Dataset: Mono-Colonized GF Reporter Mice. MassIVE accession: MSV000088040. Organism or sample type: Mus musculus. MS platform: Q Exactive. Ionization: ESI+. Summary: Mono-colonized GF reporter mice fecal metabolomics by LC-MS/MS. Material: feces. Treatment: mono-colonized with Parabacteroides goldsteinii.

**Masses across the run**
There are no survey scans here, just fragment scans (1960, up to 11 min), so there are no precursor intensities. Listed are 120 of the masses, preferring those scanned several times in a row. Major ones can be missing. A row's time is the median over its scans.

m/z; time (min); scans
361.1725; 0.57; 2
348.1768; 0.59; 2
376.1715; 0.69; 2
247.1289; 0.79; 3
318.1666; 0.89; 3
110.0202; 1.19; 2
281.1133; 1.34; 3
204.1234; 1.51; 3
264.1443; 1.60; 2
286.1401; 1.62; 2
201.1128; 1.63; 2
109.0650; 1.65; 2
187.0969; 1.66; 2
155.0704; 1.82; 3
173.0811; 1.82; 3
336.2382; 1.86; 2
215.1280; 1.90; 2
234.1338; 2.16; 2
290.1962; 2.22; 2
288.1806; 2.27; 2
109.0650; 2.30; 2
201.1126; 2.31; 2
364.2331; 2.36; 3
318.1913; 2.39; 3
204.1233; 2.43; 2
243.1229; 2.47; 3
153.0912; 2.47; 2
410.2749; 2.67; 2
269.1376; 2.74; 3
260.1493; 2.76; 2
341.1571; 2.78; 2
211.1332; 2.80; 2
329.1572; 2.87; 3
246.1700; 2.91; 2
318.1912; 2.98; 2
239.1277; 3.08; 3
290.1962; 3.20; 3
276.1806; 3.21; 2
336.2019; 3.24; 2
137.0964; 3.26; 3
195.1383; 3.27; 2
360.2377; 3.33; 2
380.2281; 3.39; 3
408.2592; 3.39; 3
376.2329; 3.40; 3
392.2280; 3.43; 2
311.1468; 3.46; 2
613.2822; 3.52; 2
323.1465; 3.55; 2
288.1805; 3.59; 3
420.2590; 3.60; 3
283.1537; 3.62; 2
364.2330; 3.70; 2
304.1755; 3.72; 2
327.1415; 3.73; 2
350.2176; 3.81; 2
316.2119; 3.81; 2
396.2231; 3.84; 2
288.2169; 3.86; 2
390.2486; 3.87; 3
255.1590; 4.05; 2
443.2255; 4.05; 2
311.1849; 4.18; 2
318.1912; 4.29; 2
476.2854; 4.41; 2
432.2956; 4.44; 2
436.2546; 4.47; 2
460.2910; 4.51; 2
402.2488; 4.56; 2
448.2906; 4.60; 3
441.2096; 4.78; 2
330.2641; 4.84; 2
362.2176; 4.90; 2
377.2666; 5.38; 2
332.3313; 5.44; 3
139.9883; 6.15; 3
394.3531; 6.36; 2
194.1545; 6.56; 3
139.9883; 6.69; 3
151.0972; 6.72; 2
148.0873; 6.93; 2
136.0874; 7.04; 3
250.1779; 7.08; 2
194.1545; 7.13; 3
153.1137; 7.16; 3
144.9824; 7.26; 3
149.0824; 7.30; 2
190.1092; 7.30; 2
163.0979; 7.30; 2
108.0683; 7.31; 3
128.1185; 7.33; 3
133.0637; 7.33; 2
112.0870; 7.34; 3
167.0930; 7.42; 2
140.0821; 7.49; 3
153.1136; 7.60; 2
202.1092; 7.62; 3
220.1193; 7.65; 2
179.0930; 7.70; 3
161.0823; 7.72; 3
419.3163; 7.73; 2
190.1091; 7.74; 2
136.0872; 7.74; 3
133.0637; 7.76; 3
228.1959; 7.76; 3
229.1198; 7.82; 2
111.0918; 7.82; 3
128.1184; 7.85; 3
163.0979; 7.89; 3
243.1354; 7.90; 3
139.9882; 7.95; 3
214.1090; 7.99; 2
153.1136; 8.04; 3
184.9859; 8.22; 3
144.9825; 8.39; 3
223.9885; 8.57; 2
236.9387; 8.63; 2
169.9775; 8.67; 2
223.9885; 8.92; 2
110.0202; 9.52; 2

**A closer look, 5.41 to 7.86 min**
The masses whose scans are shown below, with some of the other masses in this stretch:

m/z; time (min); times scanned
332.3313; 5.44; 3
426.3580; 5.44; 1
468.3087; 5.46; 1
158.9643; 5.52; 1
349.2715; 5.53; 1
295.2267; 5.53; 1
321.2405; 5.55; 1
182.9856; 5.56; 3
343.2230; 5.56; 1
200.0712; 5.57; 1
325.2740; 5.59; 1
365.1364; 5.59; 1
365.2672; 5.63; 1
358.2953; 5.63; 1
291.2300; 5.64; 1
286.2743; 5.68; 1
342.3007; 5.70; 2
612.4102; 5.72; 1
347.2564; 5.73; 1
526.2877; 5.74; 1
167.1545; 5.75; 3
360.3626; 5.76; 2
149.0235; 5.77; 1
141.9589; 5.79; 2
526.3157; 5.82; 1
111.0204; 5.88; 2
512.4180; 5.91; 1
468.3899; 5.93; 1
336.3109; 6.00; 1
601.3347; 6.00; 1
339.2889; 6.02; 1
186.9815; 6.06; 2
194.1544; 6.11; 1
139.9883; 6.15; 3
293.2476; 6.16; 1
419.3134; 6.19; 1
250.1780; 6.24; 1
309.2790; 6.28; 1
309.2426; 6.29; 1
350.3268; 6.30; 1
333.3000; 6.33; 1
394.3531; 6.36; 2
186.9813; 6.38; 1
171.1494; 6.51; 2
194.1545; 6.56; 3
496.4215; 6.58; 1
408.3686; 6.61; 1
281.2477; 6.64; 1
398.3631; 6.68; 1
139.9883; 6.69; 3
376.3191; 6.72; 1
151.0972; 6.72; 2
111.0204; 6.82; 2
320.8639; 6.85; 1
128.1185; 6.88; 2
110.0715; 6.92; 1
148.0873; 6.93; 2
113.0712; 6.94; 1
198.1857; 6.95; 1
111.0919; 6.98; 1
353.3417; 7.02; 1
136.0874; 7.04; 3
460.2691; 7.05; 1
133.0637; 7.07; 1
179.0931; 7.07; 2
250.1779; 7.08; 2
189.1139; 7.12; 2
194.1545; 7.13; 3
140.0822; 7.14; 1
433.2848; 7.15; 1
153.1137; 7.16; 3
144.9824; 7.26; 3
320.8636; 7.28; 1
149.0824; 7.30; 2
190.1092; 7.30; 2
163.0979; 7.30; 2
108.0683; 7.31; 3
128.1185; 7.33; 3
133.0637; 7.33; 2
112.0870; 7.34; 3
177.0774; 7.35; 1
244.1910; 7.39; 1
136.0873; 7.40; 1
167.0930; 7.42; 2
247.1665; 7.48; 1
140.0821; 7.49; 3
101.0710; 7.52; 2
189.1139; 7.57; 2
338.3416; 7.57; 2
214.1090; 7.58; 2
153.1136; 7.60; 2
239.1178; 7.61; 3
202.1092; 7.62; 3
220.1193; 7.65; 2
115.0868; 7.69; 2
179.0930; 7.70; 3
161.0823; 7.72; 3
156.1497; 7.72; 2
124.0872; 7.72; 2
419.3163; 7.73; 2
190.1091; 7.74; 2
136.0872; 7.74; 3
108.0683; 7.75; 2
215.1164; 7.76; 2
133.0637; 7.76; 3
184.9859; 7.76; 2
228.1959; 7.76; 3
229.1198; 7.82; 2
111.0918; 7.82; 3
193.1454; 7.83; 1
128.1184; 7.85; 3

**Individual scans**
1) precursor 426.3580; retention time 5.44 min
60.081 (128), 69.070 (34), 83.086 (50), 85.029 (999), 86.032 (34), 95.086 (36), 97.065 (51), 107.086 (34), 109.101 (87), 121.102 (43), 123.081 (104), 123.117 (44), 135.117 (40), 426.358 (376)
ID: Lipid: CAR 18:1 (C25H47NO4, [M+H]+).
Assigned peaks:
  60.081 = C3H10N+
  83.086 = C6H11+
  85.029 = C4H5O2+
  97.065 = C6H9O+
  109.101 = C8H13+
  123.117 = C9H15+
  135.117 = C10H15+
  426.358 = precursor

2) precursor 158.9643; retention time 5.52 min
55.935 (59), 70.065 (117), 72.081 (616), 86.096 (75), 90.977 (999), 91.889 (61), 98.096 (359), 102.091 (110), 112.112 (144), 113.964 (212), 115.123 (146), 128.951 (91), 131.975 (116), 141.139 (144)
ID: Not annotated.

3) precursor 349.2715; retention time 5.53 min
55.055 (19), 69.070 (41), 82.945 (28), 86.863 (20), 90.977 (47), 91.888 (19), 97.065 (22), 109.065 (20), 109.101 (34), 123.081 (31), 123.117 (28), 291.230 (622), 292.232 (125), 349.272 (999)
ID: By mass alone: 109.101 C8H13+, 69.070 C5H9+.

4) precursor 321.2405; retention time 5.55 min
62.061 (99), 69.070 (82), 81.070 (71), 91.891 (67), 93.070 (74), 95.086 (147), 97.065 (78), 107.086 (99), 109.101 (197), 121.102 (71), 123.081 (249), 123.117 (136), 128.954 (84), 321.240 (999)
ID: Ion formula C18H34NaO3+; adduct and structure open. Another ion of the same compound would help confirm this. Estimated probability 0.94.
Assigned peaks:
  69.070 = C5H9+
  81.070 = C6H9+
  93.070 = C7H9+
  95.086 = C7H11+
  97.065 = C6H9O+
  107.086 = C8H11+
  109.101 = C8H13+
  123.117 = C9H15+
  321.240 = precursor

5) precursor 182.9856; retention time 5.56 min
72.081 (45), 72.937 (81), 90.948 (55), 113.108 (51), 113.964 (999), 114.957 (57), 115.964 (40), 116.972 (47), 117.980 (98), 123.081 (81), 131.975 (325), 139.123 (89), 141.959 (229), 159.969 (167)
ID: Likely inorganic or metal-containing ion. Estimated probability 0.80.

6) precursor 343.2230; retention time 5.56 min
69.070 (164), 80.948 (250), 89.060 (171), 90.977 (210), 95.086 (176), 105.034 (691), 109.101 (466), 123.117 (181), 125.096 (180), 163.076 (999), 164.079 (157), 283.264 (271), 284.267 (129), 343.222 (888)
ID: Best ion formula, uncertain: C17H31N2O5+. Estimated probability 0.60.
Assigned peaks:
  69.070 = C5H9+
  95.086 = C7H11+
  105.034 = C7H5O+
  109.101 = C8H13+
  123.117 = C9H15+
  125.096 = C8H13O+
  163.076 = C10H11O2+
  343.222 = precursor

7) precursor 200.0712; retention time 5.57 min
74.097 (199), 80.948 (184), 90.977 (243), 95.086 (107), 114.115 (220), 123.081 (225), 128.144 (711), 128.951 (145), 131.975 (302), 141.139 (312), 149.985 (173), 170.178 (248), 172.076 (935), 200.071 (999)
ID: Best ion formula, uncertain: C12H10NO2+. The call may need more than this one scan. Some main peaks are unassigned, so the spectrum may be mixed.

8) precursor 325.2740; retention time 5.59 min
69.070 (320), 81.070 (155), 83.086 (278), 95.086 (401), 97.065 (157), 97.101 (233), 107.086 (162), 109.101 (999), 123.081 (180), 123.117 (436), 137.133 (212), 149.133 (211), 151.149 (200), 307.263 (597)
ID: Ion formula C20H37O3+; adduct and structure open. Estimated probability 0.99.
Assigned peaks:
  69.070 = C5H9+
  81.070 = C6H9+
  83.086 = C6H11+
  95.086 = C7H11+
  97.065 = C6H9O+
  97.101 = C7H13+
  107.086 = C8H11+
  109.101 = C8H13+
  123.117 = C9H15+
  137.133 = C10H17+
  149.133 = C11H17+
  151.149 = C11H19+
  307.263 = C20H35O2+ (loss of H2O)

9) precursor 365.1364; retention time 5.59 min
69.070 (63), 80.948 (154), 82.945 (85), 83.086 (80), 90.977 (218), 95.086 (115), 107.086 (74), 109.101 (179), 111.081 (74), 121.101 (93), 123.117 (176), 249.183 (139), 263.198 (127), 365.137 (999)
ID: Best ion formula, uncertain: C20H22NaO5+. A better scan would help confirm this.

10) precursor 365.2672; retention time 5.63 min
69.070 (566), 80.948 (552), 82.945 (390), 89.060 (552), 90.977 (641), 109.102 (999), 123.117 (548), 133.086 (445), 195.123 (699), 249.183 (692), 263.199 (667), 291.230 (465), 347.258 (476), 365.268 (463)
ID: Ion C20H38NaO4+, likely [M+Na]+ of C20H38O4; structure open. A better scan would help confirm this. Estimated probability 0.74.
Assigned peaks:
  69.070 = C5H9+
  109.102 = C8H13+
  123.117 = C9H15+
  249.183 = C14H26NaO2+
  263.199 = C15H28NaO2+
  291.230 = C17H32NaO2+ (loss of C3H6O2)
  365.268 = precursor

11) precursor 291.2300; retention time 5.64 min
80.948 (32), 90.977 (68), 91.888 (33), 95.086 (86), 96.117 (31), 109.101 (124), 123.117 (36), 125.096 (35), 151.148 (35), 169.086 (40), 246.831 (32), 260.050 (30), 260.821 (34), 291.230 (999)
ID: Ion formula C17H32NaO2+; adduct and structure open. Another ion of the same compound would help confirm this.

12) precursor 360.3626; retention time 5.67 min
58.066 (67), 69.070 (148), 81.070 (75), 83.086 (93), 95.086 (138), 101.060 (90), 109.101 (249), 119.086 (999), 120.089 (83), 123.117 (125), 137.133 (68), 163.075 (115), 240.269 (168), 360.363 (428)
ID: Tentatively (4-ethylphenyl)methyl-dimethyl-tetradecylazanium, CCCCCCCCCCCCCC[N+](C)(C)Cc1ccc(CC)cc1 or a related isomer (C25H46N, [M]+). Estimated probability 0.63.
Assigned peaks:
  58.066 = C3H8N+
  69.070 = C5H9+
  81.070 = C6H9+
  83.086 = C6H11+
  95.086 = C7H11+
  109.101 = C8H13+
  119.086 = C9H11+
  123.117 = C9H15+
  137.133 = C10H17+
  240.269 = C16H34N+
  360.363 = precursor

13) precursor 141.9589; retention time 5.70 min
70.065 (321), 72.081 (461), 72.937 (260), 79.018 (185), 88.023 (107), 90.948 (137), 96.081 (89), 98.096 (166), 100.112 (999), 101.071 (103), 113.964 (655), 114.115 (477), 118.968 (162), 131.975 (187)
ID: Neutral losses: CO to 113.964.

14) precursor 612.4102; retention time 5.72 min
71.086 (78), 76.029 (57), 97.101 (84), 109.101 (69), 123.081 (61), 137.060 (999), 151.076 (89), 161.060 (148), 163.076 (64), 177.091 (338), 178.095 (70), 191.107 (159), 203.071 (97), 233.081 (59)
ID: Ion C33H58NO9+, likely [M+NH4]+ of C33H54O9; structure open. Estimated probability 0.90.
Assigned peaks:
  71.086 = C5H11+
  97.101 = C7H13+
  109.101 = C8H13+
  137.060 = C8H9O2+
  151.076 = C9H11O2+
  161.060 = C10H9O2+
  163.076 = C10H11O2+
  177.091 = C11H13O2+
  191.107 = C12H15O2+
  203.071 = C12H11O3+
  233.081 = C13H13O4+

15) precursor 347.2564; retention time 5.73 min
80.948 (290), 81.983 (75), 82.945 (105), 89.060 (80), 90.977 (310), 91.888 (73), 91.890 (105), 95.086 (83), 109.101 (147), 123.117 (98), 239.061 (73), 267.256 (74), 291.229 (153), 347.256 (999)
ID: Ion formula C20H36NaO3+; adduct and structure open. Another ion of the same compound would help confirm this.

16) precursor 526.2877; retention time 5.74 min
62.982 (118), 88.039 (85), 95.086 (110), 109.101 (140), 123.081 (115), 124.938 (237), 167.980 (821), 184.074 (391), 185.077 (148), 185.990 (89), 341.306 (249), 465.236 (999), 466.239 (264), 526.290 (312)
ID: By mass alone: 109.101 C8H13+, 95.086 C7H11+, 88.039 C3H6NO2+.

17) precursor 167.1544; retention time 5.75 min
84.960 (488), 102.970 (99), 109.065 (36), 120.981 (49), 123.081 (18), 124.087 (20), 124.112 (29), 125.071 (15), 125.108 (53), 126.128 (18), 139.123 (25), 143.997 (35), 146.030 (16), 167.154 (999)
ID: Best ion formula, uncertain: C10H19N2+. The call may need more than this one scan.

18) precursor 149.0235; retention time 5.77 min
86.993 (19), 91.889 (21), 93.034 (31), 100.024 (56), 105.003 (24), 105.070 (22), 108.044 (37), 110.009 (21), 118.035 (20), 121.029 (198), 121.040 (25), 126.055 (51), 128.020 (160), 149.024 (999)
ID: Ion formula C8H5O3+; adduct and structure open. A better scan would help confirm this.

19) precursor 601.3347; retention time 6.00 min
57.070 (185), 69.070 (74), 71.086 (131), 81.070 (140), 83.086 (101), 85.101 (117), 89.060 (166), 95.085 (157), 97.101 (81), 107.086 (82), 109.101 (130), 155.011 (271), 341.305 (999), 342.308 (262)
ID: Likely the lipid LPI 18:0 (C27H53O12P, [M+H]+). Estimated probability 0.70.
Assigned peaks:
  57.070 = C4H9+
  69.070 = C5H9+
  71.086 = C5H11+
  81.070 = C6H9+
  83.086 = C6H11+
  85.101 = C6H13+
  89.060 = C4H9O2+
  95.085 = C7H11+
  97.101 = C7H13+
  107.086 = C8H11+
  109.101 = C8H13+
  155.011 = C3H8O5P+
  341.305 = C21H41O3+

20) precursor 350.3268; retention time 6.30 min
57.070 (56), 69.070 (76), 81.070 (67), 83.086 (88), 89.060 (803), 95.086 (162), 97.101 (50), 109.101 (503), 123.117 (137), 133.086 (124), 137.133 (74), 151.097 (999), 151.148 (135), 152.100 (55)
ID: Tentatively 2-[2-(2-tridecoxyethoxy)ethoxy]ethanol, CCCCCCCCCCCCCOCCOCCOCCO or a related isomer (C19H40O4, [M+NH4]+). Estimated probability 0.51.
Structure candidates for C19H40O4 [M+NH4]+, most likely first:
  0.38 2-[2-(2-tridecoxyethoxy)ethoxy]ethanol, CCCCCCCCCCCCCOCCOCCOCCO
  0.05 2-[2-(2-tridecan-2-yloxyethoxy)ethoxy]ethanol, CCCCCCCCCCCC(C)OCCOCCOCCO
  0.04 2-[2-[2-(11-methyldodecoxy)ethoxy]ethoxy]ethanol, CC(C)CCCCCCCCCCOCCOCCOCCO
  0.53 something else
Assigned peaks:
  57.070 = C4H9+
  69.070 = C5H9+
  81.070 = C6H9+
  83.086 = C6H11+
  95.086 = C7H11+
  97.101 = C7H13+
  109.101 = C8H13+
  123.117 = C9H15+
  137.133 = C10H17+
  151.097 = C6H15O4+
  151.148 = C11H19+

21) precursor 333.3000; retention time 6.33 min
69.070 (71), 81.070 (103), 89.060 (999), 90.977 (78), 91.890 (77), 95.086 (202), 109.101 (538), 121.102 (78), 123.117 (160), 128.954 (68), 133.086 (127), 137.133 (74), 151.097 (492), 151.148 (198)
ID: Comes out with scan 20, and together they fit one molecule, C19H40O4, as [M+NH4]+ there and [M+H]+ here. So this ion is probably C19H41O4+.
Structure candidates for C19H40O4 [M+H]+, most likely first:
  0.50 2-[2-(2-tridecoxyethoxy)ethoxy]ethanol, CCCCCCCCCCCCCOCCOCCOCCO
  0.50 something else
Assigned peaks:
  69.070 = C5H9+
  81.070 = C6H9+
  95.086 = C7H11+
  109.101 = C8H13+
  123.117 = C9H15+
  137.133 = C10H17+
  151.097 = C6H15O4+
  151.148 = C11H19+

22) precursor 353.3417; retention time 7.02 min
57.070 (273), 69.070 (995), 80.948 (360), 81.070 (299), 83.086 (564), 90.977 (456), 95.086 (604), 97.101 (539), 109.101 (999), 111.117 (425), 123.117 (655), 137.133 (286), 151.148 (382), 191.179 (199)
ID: Ion formula C23H45O2+; adduct and structure open. Estimated probability 1.00.
Assigned peaks:
  57.070 = C4H9+
  69.070 = C5H9+
  81.070 = C6H9+
  83.086 = C6H11+
  95.086 = C7H11+
  97.101 = C7H13+
  109.101 = C8H13+
  111.117 = C8H15+
  123.117 = C9H15+
  137.133 = C10H17+
  151.148 = C11H19+
  191.179 = C14H23+

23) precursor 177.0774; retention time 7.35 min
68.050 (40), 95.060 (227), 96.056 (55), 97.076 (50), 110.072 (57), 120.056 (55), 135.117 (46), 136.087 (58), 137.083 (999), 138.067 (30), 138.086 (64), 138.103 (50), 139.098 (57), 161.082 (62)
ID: Ion formula C8H9N4O+; adduct and structure open. Estimated probability 0.96.
Assigned peaks:
  68.050 = C4H6N+
  95.060 = C5H7N2+ (loss of C3H2N2O)
  96.056 = C4H6N3+ (loss of C4H3NO)
  110.072 = C5H8N3+ (loss of C3HNO)
  120.056 = C6H6N3+ (loss of C2H3NO)

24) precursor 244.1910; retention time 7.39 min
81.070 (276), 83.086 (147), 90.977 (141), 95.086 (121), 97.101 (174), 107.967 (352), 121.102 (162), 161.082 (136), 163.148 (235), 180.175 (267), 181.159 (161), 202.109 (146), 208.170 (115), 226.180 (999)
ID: Ion C13H26NO3+, likely [M+H]+ of C13H25NO3; structure open. Estimated probability 0.91. Likely class: Fatty Acyls.
Structure candidates for C13H25NO3 [M+H]+, most likely first:
  0.13 13-amino-13-oxotridecanoic acid, NC(=O)CCCCCCCCCCCC(=O)O (in silico)
  0.05 N-Undecanoylglycine, CCCCCCCCCCC(=O)NCC(=O)O
  0.82 something else
Assigned peaks:
  81.070 = C6H9+
  83.086 = C6H11+
  95.086 = C7H11+
  97.101 = C7H13+
  163.148 = C12H19+
  180.175 = C12H22N+ (loss of CH2O2 + H2O)
  181.159 = C12H21O+ (loss of CH5NO2)
  208.170 = C13H22NO+ (loss of 2 H2O)
  226.180 = C13H24NO2+ (loss of H2O)

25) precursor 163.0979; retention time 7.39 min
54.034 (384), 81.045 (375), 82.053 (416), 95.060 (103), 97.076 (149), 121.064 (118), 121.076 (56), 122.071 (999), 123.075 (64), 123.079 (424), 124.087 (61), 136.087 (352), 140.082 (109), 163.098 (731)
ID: Ion formula C8H11N4+; adduct and structure open. Estimated probability 1.00.
Assigned peaks:
  54.034 = C3H4N+
  81.045 = C4H5N2+ (loss of C4H6N2)
  95.060 = C5H7N2+ (loss of C3H4N2)
  97.076 = C5H9N2+ (loss of C3H2N2)
  121.064 = C6H7N3+•
  121.076 = C7H9N2+ (loss of CH2N2)
  122.071 = C6H8N3+ (loss of C2H3N)
  124.087 = C6H10N3+ (loss of C2HN)
  136.087 = C7H10N3+ (loss of HCN)
  163.098 = precursor

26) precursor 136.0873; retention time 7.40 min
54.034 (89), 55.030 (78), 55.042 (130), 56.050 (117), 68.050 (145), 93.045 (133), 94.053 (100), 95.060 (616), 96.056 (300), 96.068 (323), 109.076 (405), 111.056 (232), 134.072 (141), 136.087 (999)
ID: Ion formula C7H10N3+; adduct and structure open. Estimated probability 0.94.
Assigned peaks:
  54.034 = C3H4N+ (loss of C4H6N2)
  55.030 = C2H3N2+ (loss of C5H7N)
  56.050 = C3H6N+ (loss of C4H4N2)
  68.050 = C4H6N+ (loss of C3H4N2)
  93.045 = C5H5N2+ (loss of C2H5N)
  94.053 = C5H6N2+•
  95.060 = C5H7N2+ (loss of C2H3N)
  96.056 = C4H6N3+ (loss of C3H4)
  109.076 = C6H9N2+ (loss of HCN)
  136.087 = precursor

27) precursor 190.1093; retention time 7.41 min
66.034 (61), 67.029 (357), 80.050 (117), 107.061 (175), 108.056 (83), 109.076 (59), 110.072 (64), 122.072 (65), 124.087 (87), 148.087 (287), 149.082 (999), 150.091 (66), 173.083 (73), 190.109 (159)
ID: Ion formula C9H12N5+; adduct and structure open. Estimated probability 0.99.
Assigned peaks:
  66.034 = C4H4N+
  67.029 = C3H3N2+
  80.050 = C5H6N+
  107.061 = C6H7N2+ (loss of C3H5N3)
  108.056 = C5H6N3+ (loss of C4H6N2)
  109.076 = C6H9N2+ (loss of C3H3N3)
  110.072 = C5H8N3+ (loss of C4H4N2)
  122.072 = C6H8N3+ (loss of C3H4N2)
  124.087 = C6H10N3+ (loss of C3H2N2)
  148.087 = C8H10N3+ (loss of CH2N2)
  149.082 = C7H9N4+ (loss of C2H3N)
  173.083 = C9H9N4+ (loss of NH3)
  190.109 = precursor

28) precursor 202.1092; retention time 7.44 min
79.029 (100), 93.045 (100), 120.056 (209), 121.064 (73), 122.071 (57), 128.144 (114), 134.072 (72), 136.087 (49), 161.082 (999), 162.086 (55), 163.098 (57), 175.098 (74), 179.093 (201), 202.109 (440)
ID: Ion formula C10H12N5+; adduct and structure open. Estimated probability 0.99.
Assigned peaks:
  79.029 = C4H3N2+
  93.045 = C5H5N2+
  120.056 = C6H6N3+ (loss of C4H6N2)
  122.071 = C6H8N3+ (loss of C4H4N2)
  134.072 = C7H8N3+ (loss of C3H4N2)
  136.087 = C7H10N3+ (loss of C3H2N2)
  161.082 = C8H9N4+ (loss of C2H3N)
  163.098 = C8H11N4+ (loss of C2HN)
  175.098 = C9H11N4+ (loss of HCN)
  202.109 = precursor

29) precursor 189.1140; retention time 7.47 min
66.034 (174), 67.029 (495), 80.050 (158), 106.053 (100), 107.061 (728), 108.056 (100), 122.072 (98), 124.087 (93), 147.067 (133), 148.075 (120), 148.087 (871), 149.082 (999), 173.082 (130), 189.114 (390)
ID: Ion formula C10H13N4+; adduct and structure open. Estimated probability 0.97.
Assigned peaks:
  66.034 = C4H4N+
  67.029 = C3H3N2+
  80.050 = C5H6N+
  106.053 = C6H6N2+•
  107.061 = C6H7N2+ (loss of C4H6N2)
  108.056 = C5H6N3+ (loss of C5H7N)
  122.072 = C6H8N3+ (loss of C4H5N)
  124.087 = C6H10N3+ (loss of C4H3N)
  147.067 = C7H7N4+ (loss of C3H6)
  148.075 = C7H8N4+•
  148.087 = C8H10N3+ (loss of C2H3N)
  149.082 = C7H9N4+ (loss of C3H4)
  173.082 = C9H9N4+ (loss of CH4)
  189.114 = precursor

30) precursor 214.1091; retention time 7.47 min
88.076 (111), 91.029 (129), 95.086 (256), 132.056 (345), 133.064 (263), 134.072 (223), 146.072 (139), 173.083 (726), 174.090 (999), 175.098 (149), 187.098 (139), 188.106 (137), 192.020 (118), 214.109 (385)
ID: Ion formula C11H12N5+; adduct and structure open. Estimated probability 0.96.
Assigned peaks:
  91.029 = C5H3N2+
  132.056 = C7H6N3+ (loss of C4H6N2)
  133.064 = C7H7N3+•
  134.072 = C7H8N3+ (loss of C4H4N2)
  146.072 = C8H8N3+ (loss of C3H4N2)
  173.083 = C9H9N4+ (loss of C2H3N)
  174.090 = C9H10N4+•
  175.098 = C9H11N4+ (loss of C2HN)
  187.098 = C10H11N4+ (loss of HCN)
  188.106 = C10H12N4+•
  214.109 = precursor

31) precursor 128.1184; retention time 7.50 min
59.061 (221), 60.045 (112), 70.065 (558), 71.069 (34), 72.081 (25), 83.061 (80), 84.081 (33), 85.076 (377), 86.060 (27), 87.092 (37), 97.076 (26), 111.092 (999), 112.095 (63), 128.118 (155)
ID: Ion formula C6H14N3+; adduct and structure open. Estimated probability 1.00.
Structure candidates for C6H13N3 [M+H]+, most likely first:
  0.10 2-(2-methyl-4,5-dihydroimidazol-1-yl)ethanamine, CC1=NCCN1CCN
  0.90 something else
Assigned peaks:
  59.061 = C2H7N2+ (loss of C4H7N)
  70.065 = C4H8N+ (loss of C2H6N2)
  83.061 = C4H7N2+ (loss of C2H7N)
  85.076 = C4H9N2+ (loss of C2H5N)
  111.092 = C6H11N2+ (loss of NH3)
  128.118 = precursor

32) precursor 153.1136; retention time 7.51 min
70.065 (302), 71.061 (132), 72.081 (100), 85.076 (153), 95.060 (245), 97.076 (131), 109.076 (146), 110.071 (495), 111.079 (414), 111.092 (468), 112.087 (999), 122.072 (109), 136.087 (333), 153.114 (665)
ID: Ion formula C7H13N4+; adduct and structure open. Estimated probability 0.98.
Assigned peaks:
  70.065 = C4H8N+ (loss of C3H5N3)
  71.061 = C3H7N2+ (loss of C4H6N2)
  72.081 = C4H10N+ (loss of C3H3N3)
  85.076 = C4H9N2+ (loss of C3H4N2)
  95.060 = C5H7N2+ (loss of C2H6N2)
  97.076 = C5H9N2+ (loss of C2H4N2)
  109.076 = C6H9N2+ (loss of CH4N2)
  110.071 = C5H8N3+ (loss of C2H5N)
  111.092 = C6H11N2+ (loss of CH2N2)
  112.087 = C5H10N3+ (loss of C2H3N)
  122.072 = C6H8N3+ (loss of CH5N)
  136.087 = C7H10N3+ (loss of NH3)
  153.114 = precursor

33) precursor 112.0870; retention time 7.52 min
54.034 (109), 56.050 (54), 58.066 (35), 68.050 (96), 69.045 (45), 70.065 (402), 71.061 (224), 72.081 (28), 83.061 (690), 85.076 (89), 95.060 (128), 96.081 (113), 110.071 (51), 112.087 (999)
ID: Ion formula C5H10N3+; adduct and structure open. Estimated probability 1.00.
Assigned peaks:
  54.034 = C3H4N+ (loss of C2H6N2)
  56.050 = C3H6N+ (loss of C2H4N2)
  58.066 = C3H8N+ (loss of C2H2N2)
  68.050 = C4H6N+ (loss of CH4N2)
  69.045 = C3H5N2+ (loss of C2H5N)
  70.065 = C4H8N+ (loss of CH2N2)
  71.061 = C3H7N2+ (loss of C2H3N)
  72.081 = C4H10N+ (loss of CN2)
  83.061 = C4H7N2+ (loss of CH3N)
  85.076 = C4H9N2+ (loss of HCN)
  95.060 = C5H7N2+ (loss of NH3)
  112.087 = precursor

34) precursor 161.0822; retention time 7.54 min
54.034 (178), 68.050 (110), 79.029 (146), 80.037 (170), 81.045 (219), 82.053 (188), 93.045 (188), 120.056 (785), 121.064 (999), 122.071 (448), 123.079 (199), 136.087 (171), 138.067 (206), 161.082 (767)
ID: Ion formula C8H9N4+; adduct and structure open. Estimated probability 1.00.
Assigned peaks:
  54.034 = C3H4N+
  68.050 = C4H6N+ (loss of C4H3N3)
  79.029 = C4H3N2+ (loss of C4H6N2)
  80.037 = C4H4N2+•
  81.045 = C4H5N2+ (loss of C4H4N2)
  93.045 = C5H5N2+ (loss of C3H4N2)
  120.056 = C6H6N3+ (loss of C2H3N)
  121.064 = C6H7N3+•
  122.071 = C6H8N3+ (loss of C2HN)
  161.082 = precursor

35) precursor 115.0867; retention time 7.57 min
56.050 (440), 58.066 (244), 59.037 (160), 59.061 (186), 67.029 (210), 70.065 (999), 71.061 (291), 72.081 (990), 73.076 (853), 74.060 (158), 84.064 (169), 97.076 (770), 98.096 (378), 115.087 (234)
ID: Ion C5H11N2O+, likely [M+H]+ of C5H10N2O; structure open. Estimated probability 0.91.
Assigned peaks:
  56.050 = C3H6N+ (loss of C2H5NO)
  58.066 = C3H8N+ (loss of C2H3NO)
  59.061 = C2H7N2+ (loss of C3H4O)
  67.029 = C3H3N2+
  70.065 = C4H8N+ (loss of CH3NO)
  71.061 = C3H7N2+ (loss of C2H4O)
  72.081 = C4H10N+ (loss of HNCO)
  73.076 = C3H9N2+ (loss of C2H2O)
  74.060 = C3H8NO+ (loss of C2H3N)
  97.076 = C5H9N2+ (loss of H2O)
  115.087 = precursor

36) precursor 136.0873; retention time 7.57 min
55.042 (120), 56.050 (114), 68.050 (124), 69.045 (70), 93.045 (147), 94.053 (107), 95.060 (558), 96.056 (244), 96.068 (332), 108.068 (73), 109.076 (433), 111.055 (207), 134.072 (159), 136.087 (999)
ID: Ion formula C7H10N3+; adduct and structure open. Estimated probability 0.94.
Assigned peaks:
  56.050 = C3H6N+ (loss of C4H4N2)
  68.050 = C4H6N+ (loss of C3H4N2)
  69.045 = C3H5N2+ (loss of C4H5N)
  93.045 = C5H5N2+ (loss of C2H5N)
  94.053 = C5H6N2+•
  95.060 = C5H7N2+ (loss of C2H3N)
  96.056 = C4H6N3+ (loss of C3H4)
  108.068 = C6H8N2+•
  109.076 = C6H9N2+ (loss of HCN)
  136.087 = precursor

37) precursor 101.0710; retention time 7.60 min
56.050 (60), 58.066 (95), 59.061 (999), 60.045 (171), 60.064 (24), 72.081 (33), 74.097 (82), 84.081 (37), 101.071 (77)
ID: Ion C4H9N2O+, likely [M+H]+ of C4H8N2O; structure open. Estimated probability 0.80.
Assigned peaks:
  56.050 = C3H6N+ (loss of CH3NO)
  58.066 = C3H8N+ (loss of HNCO)
  59.061 = C2H7N2+ (loss of C2H2O)
  60.045 = C2H6NO+ (loss of C2H3N)
  101.071 = precursor

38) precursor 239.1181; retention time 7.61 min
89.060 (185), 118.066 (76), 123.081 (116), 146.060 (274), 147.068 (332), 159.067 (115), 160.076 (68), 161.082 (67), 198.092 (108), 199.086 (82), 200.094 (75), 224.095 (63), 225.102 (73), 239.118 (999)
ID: Ion formula C15H15N2O+; adduct and structure open. Estimated probability 0.93.
Assigned peaks:
  118.066 = C8H8N+
  146.060 = C9H8NO+ (loss of C6H7N)
  147.068 = C9H9NO+•
  160.076 = C10H10NO+ (loss of C5H5N)
  198.092 = C13H12NO+ (loss of C2H3N)
  199.086 = C12H11N2O+ (loss of C3H4)
  200.094 = C12H12N2O+•
  224.095 = C14H12N2O+•
  225.102 = C14H13N2O+ (loss of CH2)
  239.118 = precursor

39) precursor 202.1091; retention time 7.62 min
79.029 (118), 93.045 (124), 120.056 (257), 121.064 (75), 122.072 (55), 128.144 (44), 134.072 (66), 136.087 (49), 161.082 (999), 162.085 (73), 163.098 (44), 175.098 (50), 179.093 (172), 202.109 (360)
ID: Ion formula C10H12N5+; adduct and structure open. Estimated probability 0.99.
Assigned peaks:
  79.029 = C4H3N2+
  93.045 = C5H5N2+
  120.056 = C6H6N3+ (loss of C4H6N2)
  122.072 = C6H8N3+ (loss of C4H4N2)
  134.072 = C7H8N3+ (loss of C3H4N2)
  136.087 = C7H10N3+ (loss of C3H2N2)
  161.082 = C8H9N4+ (loss of C2H3N)
  163.098 = C8H11N4+ (loss of C2HN)
  175.098 = C9H11N4+ (loss of HCN)
  202.109 = precursor

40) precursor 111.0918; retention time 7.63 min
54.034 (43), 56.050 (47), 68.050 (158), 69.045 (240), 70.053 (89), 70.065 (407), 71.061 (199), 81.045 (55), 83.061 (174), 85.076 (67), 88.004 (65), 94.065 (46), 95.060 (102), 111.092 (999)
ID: Ion formula C6H11N2+; adduct and structure open. Estimated probability 1.00.
Assigned peaks:
  54.034 = C3H4N+ (loss of C3H7N)
  56.050 = C3H6N+ (loss of C3H5N)
  68.050 = C4H6N+ (loss of C2H5N)
  69.045 = C3H5N2+ (loss of C3H6)
  70.065 = C4H8N+ (loss of C2H3N)
  71.061 = C3H7N2+ (loss of C3H4)
  81.045 = C4H5N2+ (loss of C2H6)
  83.061 = C4H7N2+ (loss of C2H4)
  85.076 = C4H9N2+ (loss of C2H2)
  94.065 = C6H8N+ (loss of NH3)
  95.060 = C5H7N2+ (loss of CH4)
  111.092 = precursor

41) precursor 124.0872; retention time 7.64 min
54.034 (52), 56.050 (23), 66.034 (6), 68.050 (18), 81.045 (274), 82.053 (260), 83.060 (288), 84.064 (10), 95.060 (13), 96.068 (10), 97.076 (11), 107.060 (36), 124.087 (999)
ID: Ion formula C6H10N3+; adduct and structure open. Estimated probability 1.00.
Assigned peaks:
  54.034 = C3H4N+ (loss of C3H6N2)
  56.050 = C3H6N+ (loss of C3H4N2)
  68.050 = C4H6N+ (loss of C2H4N2)
  81.045 = C4H5N2+ (loss of C2H5N)
  83.060 = C4H7N2+ (loss of C2H3N)
  95.060 = C5H7N2+ (loss of CH3N)
  107.060 = C6H7N2+ (loss of NH3)
  124.087 = precursor

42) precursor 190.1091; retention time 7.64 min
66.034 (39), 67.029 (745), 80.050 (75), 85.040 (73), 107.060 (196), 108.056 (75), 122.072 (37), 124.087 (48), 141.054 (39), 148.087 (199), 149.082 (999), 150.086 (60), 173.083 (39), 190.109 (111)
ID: Ion formula C9H12N5+; adduct and structure open. Estimated probability 0.99.
Assigned peaks:
  67.029 = C3H3N2+
  80.050 = C5H6N+
  107.060 = C6H7N2+ (loss of C3H5N3)
  108.056 = C5H6N3+ (loss of C4H6N2)
  124.087 = C6H10N3+ (loss of C3H2N2)
  148.087 = C8H10N3+ (loss of CH2N2)
  149.082 = C7H9N4+ (loss of C2H3N)
  190.109 = precursor

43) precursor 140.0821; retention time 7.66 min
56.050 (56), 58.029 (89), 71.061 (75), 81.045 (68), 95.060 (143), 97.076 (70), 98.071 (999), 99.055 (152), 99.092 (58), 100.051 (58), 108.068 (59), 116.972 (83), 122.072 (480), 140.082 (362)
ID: Ion C6H10N3O+, likely [M+H]+ of C6H9N3O; structure open. Estimated probability 0.95.
Assigned peaks:
  56.050 = C3H6N+ (loss of C3H4N2O)
  58.029 = C2H4NO+ (loss of C4H6N2)
  71.061 = C3H7N2+ (loss of C3H3NO)
  81.045 = C4H5N2+ (loss of C2H5NO)
  95.060 = C5H7N2+ (loss of CH3NO)
  97.076 = C5H9N2+ (loss of HNCO)
  98.071 = C4H8N3+ (loss of C2H2O)
  99.055 = C4H7N2O+ (loss of C2H3N)
  100.051 = C3H6N3O+ (loss of C3H4)
  122.072 = C6H8N3+ (loss of H2O)
  140.082 = precursor

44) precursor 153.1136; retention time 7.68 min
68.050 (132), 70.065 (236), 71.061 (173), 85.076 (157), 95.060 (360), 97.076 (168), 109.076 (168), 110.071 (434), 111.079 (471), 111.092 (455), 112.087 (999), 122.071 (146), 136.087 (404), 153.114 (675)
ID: Ion formula C7H13N4+; adduct and structure open. Estimated probability 0.98.
Assigned peaks:
  68.050 = C4H6N+ (loss of C3H7N3)
  70.065 = C4H8N+ (loss of C3H5N3)
  71.061 = C3H7N2+ (loss of C4H6N2)
  85.076 = C4H9N2+ (loss of C3H4N2)
  95.060 = C5H7N2+ (loss of C2H6N2)
  97.076 = C5H9N2+ (loss of C2H4N2)
  109.076 = C6H9N2+ (loss of CH4N2)
  110.071 = C5H8N3+ (loss of C2H5N)
  111.092 = C6H11N2+ (loss of CH2N2)
  112.087 = C5H10N3+ (loss of C2H3N)
  122.071 = C6H8N3+ (loss of CH5N)
  136.087 = C7H10N3+ (loss of NH3)
  153.114 = precursor

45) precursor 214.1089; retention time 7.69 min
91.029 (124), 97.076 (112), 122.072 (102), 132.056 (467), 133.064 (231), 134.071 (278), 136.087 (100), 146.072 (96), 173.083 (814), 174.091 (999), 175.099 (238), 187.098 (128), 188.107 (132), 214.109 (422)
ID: Ion formula C11H12N5+; adduct and structure open. Estimated probability 0.96.
Assigned peaks:
  91.029 = C5H3N2+
  97.076 = C5H9N2+
  122.072 = C6H8N3+ (loss of C5H4N2)
  132.056 = C7H6N3+ (loss of C4H6N2)
  133.064 = C7H7N3+•
  134.071 = C7H8N3+ (loss of C4H4N2)
  136.087 = C7H10N3+ (loss of C4H2N2)
  146.072 = C8H8N3+ (loss of C3H4N2)
  173.083 = C9H9N4+ (loss of C2H3N)
  174.091 = C9H10N4+•
  175.099 = C9H11N4+ (loss of C2HN)
  187.098 = C10H11N4+ (loss of HCN)
  188.107 = C10H12N4+•
  214.109 = precursor

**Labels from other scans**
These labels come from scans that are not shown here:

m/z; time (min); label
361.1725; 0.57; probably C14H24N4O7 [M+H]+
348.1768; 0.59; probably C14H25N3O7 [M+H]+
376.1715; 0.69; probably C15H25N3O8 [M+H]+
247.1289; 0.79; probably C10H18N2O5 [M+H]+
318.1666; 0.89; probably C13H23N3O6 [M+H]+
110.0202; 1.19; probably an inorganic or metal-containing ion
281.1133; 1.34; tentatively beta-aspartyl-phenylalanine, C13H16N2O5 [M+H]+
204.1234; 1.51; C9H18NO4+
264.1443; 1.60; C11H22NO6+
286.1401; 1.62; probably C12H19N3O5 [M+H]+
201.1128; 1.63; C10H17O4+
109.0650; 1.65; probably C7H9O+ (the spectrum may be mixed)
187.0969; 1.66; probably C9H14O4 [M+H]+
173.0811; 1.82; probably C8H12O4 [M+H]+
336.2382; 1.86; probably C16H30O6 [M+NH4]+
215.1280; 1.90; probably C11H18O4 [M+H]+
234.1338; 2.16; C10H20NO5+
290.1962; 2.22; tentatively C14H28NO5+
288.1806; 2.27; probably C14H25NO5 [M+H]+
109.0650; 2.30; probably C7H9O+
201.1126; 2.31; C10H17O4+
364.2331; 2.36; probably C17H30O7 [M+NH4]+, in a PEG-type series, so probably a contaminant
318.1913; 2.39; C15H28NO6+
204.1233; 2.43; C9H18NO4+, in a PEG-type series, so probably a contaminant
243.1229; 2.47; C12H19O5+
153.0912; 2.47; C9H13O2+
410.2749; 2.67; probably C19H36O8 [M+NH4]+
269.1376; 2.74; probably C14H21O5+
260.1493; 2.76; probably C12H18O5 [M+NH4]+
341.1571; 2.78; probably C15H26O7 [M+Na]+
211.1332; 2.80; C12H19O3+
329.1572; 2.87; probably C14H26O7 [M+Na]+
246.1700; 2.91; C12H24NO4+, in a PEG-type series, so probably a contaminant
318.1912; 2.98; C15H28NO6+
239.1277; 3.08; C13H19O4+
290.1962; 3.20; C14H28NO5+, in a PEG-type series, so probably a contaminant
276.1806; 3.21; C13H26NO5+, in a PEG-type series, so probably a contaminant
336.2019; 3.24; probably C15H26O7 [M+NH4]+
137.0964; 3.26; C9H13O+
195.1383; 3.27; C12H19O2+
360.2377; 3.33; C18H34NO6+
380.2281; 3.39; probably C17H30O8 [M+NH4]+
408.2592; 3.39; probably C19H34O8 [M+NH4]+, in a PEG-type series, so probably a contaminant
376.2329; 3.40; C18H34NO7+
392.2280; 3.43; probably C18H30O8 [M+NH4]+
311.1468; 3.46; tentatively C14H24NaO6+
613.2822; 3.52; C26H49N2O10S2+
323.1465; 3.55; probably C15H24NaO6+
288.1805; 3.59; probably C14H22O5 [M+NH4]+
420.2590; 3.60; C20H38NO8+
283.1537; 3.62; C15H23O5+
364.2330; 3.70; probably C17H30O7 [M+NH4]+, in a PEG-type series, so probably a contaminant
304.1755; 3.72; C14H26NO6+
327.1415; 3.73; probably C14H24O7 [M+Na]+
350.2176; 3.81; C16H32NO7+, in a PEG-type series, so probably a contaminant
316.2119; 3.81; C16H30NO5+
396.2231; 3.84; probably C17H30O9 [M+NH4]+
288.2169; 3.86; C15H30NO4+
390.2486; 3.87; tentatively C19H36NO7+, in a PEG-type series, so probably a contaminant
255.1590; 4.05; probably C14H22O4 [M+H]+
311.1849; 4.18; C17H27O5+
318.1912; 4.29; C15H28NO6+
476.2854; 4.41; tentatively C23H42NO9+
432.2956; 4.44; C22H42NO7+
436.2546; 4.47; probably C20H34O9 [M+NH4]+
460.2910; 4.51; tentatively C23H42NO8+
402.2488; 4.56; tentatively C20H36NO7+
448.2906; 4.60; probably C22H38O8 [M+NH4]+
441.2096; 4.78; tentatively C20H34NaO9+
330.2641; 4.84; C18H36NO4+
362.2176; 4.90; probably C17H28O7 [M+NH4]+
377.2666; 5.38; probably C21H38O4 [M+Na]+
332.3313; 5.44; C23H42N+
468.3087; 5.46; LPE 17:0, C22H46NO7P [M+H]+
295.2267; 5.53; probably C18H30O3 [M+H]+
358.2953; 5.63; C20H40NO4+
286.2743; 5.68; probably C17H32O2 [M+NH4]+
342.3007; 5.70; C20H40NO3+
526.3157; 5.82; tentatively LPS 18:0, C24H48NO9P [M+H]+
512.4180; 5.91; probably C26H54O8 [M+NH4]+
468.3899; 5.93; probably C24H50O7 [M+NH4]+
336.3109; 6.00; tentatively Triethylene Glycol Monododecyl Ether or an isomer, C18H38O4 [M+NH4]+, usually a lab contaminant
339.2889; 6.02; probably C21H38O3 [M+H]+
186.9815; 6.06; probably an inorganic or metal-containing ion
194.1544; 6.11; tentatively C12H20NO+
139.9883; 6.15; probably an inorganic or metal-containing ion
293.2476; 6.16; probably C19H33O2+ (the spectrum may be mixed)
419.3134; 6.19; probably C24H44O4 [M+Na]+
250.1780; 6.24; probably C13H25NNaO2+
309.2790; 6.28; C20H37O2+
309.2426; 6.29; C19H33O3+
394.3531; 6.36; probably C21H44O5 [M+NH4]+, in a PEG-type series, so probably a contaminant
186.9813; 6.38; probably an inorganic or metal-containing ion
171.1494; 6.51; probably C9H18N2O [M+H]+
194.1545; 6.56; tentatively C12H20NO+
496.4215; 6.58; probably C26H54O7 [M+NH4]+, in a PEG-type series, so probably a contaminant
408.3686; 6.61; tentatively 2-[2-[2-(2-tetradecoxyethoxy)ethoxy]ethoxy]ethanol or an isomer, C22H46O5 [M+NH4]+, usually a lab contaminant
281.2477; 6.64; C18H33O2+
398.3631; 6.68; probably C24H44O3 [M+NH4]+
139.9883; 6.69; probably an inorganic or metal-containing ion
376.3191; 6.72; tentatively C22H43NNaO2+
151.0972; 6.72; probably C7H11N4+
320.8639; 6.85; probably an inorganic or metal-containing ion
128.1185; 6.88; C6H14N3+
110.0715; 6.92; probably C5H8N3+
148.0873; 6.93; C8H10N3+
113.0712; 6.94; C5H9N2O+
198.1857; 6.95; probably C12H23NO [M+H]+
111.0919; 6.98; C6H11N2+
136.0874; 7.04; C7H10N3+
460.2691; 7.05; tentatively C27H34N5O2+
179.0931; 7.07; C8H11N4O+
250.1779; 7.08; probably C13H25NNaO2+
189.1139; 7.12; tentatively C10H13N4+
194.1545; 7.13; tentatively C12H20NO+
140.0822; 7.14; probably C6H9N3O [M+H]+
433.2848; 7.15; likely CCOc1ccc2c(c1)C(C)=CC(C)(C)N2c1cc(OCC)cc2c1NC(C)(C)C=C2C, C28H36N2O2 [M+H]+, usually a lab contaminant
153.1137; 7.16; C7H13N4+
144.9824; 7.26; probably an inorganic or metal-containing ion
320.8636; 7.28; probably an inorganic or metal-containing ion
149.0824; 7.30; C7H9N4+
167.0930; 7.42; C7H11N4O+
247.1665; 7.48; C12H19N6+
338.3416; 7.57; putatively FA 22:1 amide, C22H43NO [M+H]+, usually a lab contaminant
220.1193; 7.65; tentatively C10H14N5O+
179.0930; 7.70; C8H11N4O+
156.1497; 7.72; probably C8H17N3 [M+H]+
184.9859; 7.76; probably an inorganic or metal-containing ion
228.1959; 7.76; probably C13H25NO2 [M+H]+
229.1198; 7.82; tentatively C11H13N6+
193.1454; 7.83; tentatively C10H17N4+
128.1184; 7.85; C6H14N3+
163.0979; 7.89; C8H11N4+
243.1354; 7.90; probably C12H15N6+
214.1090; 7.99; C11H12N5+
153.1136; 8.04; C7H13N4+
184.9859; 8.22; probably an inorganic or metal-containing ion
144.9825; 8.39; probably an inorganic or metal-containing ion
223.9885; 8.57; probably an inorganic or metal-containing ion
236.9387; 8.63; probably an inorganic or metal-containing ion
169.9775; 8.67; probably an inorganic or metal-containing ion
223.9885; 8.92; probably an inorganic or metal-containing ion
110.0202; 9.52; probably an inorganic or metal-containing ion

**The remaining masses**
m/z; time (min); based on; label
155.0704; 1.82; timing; probably [M+H-H2O]+ of the molecule that gives 173.0811 (C8H12O4)
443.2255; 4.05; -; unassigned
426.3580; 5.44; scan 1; CAR 18:1, C25H47NO4 [M+H]+
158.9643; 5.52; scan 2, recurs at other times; unassigned (perhaps background, or a peak's tail)
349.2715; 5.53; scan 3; unassigned
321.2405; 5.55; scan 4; probably C18H34NaO3+
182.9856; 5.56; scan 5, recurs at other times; probably an inorganic or metal-containing ion (perhaps background, or a peak's tail)
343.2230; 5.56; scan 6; tentatively C17H31N2O5+
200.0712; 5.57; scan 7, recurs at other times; tentatively C12H10NO2+ (the spectrum may be mixed) (perhaps background, or a peak's tail)
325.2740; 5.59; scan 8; C20H37O3+
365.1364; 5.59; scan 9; tentatively C20H22NaO5+
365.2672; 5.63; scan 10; probably C20H38O4 [M+Na]+
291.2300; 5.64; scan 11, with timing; probably [M+Na]+ of the molecule that gives 286.2743 (C17H32O2)
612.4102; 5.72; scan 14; probably C33H54O9 [M+NH4]+
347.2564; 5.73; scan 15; probably C20H36NaO3+
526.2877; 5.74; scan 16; unassigned
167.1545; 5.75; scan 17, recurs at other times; tentatively C10H19N2+ (perhaps background, or a peak's tail)
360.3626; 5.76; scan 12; tentatively (4-ethylphenyl)methyl-dimethyl-tetradecylazanium or an isomer, C25H46N [M]+, usually a lab contaminant
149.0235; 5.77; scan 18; probably C8H5O3+
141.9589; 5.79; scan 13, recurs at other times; unassigned (perhaps background, or a peak's tail)
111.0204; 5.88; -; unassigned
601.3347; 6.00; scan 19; likely LPI 18:0, C27H53O12P [M+H]+
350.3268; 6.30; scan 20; tentatively 2-[2-(2-tridecoxyethoxy)ethoxy]ethanol or an isomer, C19H40O4 [M+NH4]+, usually a lab contaminant
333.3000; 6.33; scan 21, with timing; probably [M+H]+ of the molecule that gives 350.3268 (tentatively 2-[2-(2-tridecoxyethoxy)ethoxy]ethanol or an isomer), usually a lab contaminant
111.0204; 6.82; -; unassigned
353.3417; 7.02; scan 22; C23H45O2+
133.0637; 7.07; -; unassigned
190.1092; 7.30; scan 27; C9H12N5+
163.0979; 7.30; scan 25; C8H11N4+
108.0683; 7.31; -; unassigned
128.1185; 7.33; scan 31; C6H14N3+
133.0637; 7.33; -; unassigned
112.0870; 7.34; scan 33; C5H10N3+
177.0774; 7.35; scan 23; C8H9N4O+
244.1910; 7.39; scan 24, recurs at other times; probably C13H25NO3 [M+H]+ (perhaps background, or a peak's tail)
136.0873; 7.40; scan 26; C7H10N3+
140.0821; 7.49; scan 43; probably C6H9N3O [M+H]+
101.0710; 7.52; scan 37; probably C4H8N2O [M+H]+
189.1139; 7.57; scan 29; C10H13N4+
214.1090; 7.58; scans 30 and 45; C11H12N5+
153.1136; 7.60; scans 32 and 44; C7H13N4+
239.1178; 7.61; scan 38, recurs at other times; C15H15N2O+ (perhaps background, or a peak's tail)
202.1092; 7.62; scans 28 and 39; C10H12N5+
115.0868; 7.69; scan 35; probably C5H10N2O [M+H]+
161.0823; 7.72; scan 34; C8H9N4+
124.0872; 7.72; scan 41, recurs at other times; C6H10N3+ (perhaps background, or a peak's tail)
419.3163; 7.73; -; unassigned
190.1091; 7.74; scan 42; C9H12N5+
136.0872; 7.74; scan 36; C7H10N3+
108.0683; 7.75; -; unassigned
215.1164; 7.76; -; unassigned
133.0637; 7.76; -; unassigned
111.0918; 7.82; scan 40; C6H11N2+
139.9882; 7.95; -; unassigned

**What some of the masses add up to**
- At 1.82 min, 2 masses probably come from one molecule, C8H12O4: 173.0811 [M+H]+ and 155.0704 [M+H-H2O]+.
- At 5.68 min, 2 masses probably come from one molecule, C17H32O2: 286.2743 [M+NH4]+ and 291.2300 [M+Na]+.
- At 6.30 min, 2 masses probably come from one molecule, tentatively 2-[2-(2-tridecoxyethoxy)ethoxy]ethanol or an isomer (C19H40O4), usually a lab contaminant: 350.3268 [M+NH4]+ and 333.3000 [M+H]+.